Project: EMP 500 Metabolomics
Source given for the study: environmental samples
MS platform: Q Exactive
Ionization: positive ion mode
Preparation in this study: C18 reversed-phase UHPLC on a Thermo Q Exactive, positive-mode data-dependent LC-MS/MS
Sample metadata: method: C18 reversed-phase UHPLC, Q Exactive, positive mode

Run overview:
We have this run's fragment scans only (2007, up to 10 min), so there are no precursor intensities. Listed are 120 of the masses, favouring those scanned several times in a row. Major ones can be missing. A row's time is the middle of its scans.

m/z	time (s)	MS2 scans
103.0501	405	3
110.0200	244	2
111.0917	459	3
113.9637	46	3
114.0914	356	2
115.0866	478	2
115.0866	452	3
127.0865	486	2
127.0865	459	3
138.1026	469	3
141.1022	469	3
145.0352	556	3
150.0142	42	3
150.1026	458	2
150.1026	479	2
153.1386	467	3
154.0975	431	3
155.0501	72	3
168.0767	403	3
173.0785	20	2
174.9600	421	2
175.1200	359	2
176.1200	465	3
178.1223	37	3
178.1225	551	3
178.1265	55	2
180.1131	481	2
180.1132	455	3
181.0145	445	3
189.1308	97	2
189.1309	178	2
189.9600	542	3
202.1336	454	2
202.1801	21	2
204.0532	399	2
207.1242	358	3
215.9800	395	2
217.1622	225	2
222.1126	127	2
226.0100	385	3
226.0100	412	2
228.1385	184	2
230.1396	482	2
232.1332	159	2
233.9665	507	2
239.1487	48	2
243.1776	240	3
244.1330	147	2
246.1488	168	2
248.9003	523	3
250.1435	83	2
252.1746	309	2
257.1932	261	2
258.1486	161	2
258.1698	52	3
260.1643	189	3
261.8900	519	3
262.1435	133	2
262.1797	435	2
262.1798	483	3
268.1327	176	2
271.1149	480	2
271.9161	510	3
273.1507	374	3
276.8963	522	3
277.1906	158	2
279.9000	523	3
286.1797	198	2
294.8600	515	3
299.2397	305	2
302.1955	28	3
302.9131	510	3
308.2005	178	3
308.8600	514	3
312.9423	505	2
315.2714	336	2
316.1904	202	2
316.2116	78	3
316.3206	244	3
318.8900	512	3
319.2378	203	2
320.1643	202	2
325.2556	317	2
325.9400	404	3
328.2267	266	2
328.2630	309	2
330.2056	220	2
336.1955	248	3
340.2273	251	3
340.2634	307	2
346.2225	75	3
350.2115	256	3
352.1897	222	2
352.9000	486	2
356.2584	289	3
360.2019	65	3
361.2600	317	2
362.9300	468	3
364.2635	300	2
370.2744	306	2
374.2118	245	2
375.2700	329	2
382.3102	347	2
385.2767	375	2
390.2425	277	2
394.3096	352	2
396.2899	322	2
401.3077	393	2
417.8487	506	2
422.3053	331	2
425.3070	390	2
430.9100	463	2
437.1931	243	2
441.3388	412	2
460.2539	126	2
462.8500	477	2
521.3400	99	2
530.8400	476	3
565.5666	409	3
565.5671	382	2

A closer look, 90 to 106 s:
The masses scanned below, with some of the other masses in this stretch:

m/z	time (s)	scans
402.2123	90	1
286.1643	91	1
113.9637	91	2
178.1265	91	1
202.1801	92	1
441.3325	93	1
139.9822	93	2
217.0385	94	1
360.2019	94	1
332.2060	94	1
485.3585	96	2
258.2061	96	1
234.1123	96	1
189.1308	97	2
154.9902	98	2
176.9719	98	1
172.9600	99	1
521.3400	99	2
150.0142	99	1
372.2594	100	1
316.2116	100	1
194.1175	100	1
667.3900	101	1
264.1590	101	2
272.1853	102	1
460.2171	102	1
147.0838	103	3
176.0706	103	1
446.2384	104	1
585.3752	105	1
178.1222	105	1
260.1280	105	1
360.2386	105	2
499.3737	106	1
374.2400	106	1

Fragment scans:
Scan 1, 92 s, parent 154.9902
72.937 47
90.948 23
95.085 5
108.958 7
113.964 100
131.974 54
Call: Reads as inorganic or metal-containing ion. (p = 0.80)

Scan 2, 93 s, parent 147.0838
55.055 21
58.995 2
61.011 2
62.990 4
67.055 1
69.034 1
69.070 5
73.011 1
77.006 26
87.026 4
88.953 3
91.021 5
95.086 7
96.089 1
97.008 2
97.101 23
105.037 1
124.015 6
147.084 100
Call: C7H15OS+; most likely C7H14OS as [M+H]+. No structure assigned. (p = 0.85).
Assigned peaks: 55.055 C4H7+; 58.995 C2H3S+; 61.011 C2H5S+; 62.990 CH3OS+; 67.055 C5H7+; 69.034 C4H5O+; 69.070 C5H9+; 73.011 C3H5S+; 77.006 C2H5OS+; 87.026 C4H7S+; 91.021 C3H7OS+; 95.086 C7H11+; 97.101 C7H13+; 105.037 C4H9OS+; 147.084 C7H15OS+ precursor

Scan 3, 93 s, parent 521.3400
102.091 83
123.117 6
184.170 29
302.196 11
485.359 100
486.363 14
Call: Small ions: 123.117 C9H15+, 102.091 C5H12NO+. Formula: undetermined. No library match.

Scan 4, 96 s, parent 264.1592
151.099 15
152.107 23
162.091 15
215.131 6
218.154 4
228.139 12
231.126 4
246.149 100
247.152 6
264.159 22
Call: C15H22NO3+; most likely C15H21NO3 as [M+H]+. No structure assigned. (p = 0.99).
Candidates for C15H21NO3 [M+H]+, with the chance of each: COc1c(C)cnc(CC(=O)C2(O)CCCC2)c1C (35%); other (65%)
Assigned peaks: 151.099 C9H13NO+•; 152.107 C9H14NO+; 162.091 C10H12NO+; 218.154 C14H20NO+; 228.139 C15H18NO+; 246.149 C15H20NO2+; 264.159 C15H22NO3+ precursor

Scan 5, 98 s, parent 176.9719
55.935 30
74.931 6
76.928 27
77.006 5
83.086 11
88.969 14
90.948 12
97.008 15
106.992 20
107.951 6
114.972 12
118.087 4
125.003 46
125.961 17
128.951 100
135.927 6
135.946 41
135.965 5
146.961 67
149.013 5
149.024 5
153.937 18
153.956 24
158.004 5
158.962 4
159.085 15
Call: Reads as inorganic or metal-containing ion. (p = 0.80)

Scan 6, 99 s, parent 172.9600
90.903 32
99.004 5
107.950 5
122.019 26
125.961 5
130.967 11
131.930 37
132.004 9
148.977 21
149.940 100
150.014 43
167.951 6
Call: Reads as inorganic or metal-containing ion. (p = 0.80)

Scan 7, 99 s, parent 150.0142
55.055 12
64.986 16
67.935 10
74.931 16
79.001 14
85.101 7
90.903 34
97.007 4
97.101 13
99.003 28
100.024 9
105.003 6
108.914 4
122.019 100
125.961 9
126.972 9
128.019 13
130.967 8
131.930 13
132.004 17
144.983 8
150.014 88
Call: Losses from the precursor: H2O to 132.004, CO to 122.019. Formula: undetermined. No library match.

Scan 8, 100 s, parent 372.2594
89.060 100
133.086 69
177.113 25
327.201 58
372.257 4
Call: C16H38NO8+; most likely C16H34O8 as [M+NH4]+. No structure assigned. (p = 0.94). Likely class: Organooxygen compounds.
Candidates for C16H34O8 [M+NH4]+, with the chance of each: CCOCCOCCOCCOCCOCCOCCOCCO (20%); other (80%)
Assigned peaks: 89.060 C4H9O2+; 133.086 C6H13O3+; 177.113 C8H17O4+; 327.201 C14H31O8+; 372.257 C16H38NO8+ precursor

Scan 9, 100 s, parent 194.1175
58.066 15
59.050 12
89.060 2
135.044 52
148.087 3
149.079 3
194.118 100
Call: C11H16NO2+; most likely C11H16NO2 as [M]+. No structure assigned. (p = 0.86).
Candidates for C11H16NO2 [M]+, with the chance of each: (4-carboxyphenyl)methyl-trimethylazanium, C[N+](C)(C)Cc1ccc(C(=O)O)cc1 (57%); (3-carboxyphenyl)methyl-trimethylazanium, C[N+](C)(C)Cc1cccc(C(=O)O)c1 (6%); other (37%)
Assigned peaks: 58.066 C3H8N+; 59.050 C3H7O+; 135.044 C8H7O2+; 194.118 C11H16NO2+ precursor

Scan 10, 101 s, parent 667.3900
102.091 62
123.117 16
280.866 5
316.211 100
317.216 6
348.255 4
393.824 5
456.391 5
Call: Small ions: 123.117 C9H15+, 102.091 C5H12NO+. Formula: undetermined. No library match.

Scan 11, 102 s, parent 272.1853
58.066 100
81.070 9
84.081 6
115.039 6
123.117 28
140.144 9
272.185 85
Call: C14H26NO4+; most likely C14H25NO4 as [M+H]+. No structure assigned. (p = 0.98). Likely class: Fatty Acyls.
Candidates for C14H25NO4 [M+H]+, with the chance of each: COC(=O)CCC(=O)OC1CC(C)(C)NC(C)(C)C1 (25%); CC1(C)CC(OC(=O)CCCC(=O)O)CC(C)(C)N1 (23%); CC(CC(=O)OC1CC(C)(C)NC(C)(C)C1)C(=O)O (4%); other (48%)
Assigned peaks: 58.066 C3H8N+; 81.070 C6H9+; 84.081 C5H10N+; 115.039 C5H7O3+; 123.117 C9H15+; 140.144 C9H18N+; 272.185 C14H26NO4+ precursor

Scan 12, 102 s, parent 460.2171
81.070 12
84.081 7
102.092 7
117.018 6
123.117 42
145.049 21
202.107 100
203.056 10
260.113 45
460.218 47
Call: Best ion formula, uncertain: C21H34NO10+. (p = 0.58).
Candidates for C21H33NO10 [M+H]+, with the chance of each: CC1(C)CC(OC(=O)CCC(=O)O)CC(C)(C)N1CCOC(=O)CCC(=O)OCC(=O)O (in silico) (11%); other (89%)
Assigned peaks: 81.070 C6H9+; 84.081 C5H10N+; 102.092 C5H12NO+; 117.018 C4H5O4+; 123.117 C9H15+; 145.049 C6H9O4+; 202.107 C9H16NO4+; 203.056 C8H11O6+; 260.113 C11H18NO6+; 460.218 C21H34NO10+ precursor

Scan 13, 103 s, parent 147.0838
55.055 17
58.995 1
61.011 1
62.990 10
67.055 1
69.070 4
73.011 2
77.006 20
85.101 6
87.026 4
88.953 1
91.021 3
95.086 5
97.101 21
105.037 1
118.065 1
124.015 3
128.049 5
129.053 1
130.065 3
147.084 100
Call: C7H15OS+; most likely C7H14OS as [M+H]+. No structure assigned. (p = 0.85).
Assigned peaks: 55.055 C4H7+; 58.995 C2H3S+; 61.011 C2H5S+; 62.990 CH3OS+; 67.055 C5H7+; 69.070 C5H9+; 73.011 C3H5S+; 77.006 C2H5OS+; 85.101 C6H13+; 87.026 C4H7S+; 91.021 C3H7OS+; 95.086 C7H11+; 97.101 C7H13+; 105.037 C4H9OS+; 147.084 C7H15OS+ precursor

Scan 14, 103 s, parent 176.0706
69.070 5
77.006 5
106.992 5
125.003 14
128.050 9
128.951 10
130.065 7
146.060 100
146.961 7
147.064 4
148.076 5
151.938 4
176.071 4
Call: C10H10NO2+; most likely C10H9NO2 as [M+H]+. No structure assigned. (p = 0.93).
Candidates for C10H9NO2 [M+H]+, with the chance of each: Gentianine, C=Cc1cncc2c1CCOC2=O (50%); 6-ethenyl-3,4-dihydropyrano[3,4-c]pyridin-1-one, C=Cc1cc2c(cn1)C(=O)OCC2 (3%); other (47%)
Assigned peaks: 128.050 C9H6N+; 130.065 C9H8N+; 146.060 C9H8NO+; 148.076 C9H10NO+; 176.071 C10H10NO2+ precursor

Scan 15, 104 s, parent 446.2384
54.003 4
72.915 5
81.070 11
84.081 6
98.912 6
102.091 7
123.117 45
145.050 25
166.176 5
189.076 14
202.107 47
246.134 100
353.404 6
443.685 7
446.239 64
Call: Candidate ion formulas, none certain: C21H36NO9+, score 0.83. Assuming C21H36NO9+: assigned product ions: 246.134 C11H20NO5+, 202.107 C9H16NO4+, 189.076 C8H13O5+, 145.050 C6H9O4+, 123.117 C9H15+, 81.070 C6H9+. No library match.

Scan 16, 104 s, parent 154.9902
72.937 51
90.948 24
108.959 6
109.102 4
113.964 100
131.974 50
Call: Reads as inorganic or metal-containing ion. (p = 0.80)

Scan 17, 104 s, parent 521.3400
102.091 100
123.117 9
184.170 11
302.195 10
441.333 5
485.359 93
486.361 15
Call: Small ions: 123.117 C9H15+, 102.091 C5H12NO+. Formula: undetermined. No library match.

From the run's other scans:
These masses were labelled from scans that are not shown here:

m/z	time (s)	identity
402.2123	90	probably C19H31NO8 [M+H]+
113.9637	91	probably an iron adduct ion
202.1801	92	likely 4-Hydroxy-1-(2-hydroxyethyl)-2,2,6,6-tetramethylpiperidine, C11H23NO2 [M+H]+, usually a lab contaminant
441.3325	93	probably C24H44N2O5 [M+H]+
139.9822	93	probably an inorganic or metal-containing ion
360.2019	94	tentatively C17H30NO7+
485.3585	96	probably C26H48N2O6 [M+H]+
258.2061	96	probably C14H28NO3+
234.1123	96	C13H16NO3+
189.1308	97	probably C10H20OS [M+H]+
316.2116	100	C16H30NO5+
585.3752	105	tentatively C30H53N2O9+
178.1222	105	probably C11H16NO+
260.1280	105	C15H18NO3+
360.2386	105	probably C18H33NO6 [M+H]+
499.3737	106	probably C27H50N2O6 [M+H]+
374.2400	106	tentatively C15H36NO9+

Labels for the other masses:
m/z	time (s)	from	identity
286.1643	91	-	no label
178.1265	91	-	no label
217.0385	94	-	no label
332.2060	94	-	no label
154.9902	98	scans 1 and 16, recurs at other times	probably an inorganic or metal-containing ion (perhaps background, or a peak's tail)
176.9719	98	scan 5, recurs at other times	probably an inorganic or metal-containing ion (perhaps background, or a peak's tail)
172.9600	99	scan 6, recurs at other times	probably an inorganic or metal-containing ion (perhaps background, or a peak's tail)
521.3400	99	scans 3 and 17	no label
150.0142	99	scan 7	no label
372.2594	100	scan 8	probably C16H34O8 [M+NH4]+, in a PEG-type series, so probably a contaminant
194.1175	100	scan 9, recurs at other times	probably C11H16NO2 [M]+ (perhaps background, or a peak's tail)
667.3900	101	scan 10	no label
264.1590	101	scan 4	probably C15H21NO3 [M+H]+
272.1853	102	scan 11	probably C14H25NO4 [M+H]+
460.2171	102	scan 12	tentatively C21H34NO10+
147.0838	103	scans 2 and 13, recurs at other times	probably C7H14OS [M+H]+ (perhaps background, or a peak's tail)
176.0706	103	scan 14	probably C10H9NO2 [M+H]+
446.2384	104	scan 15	no label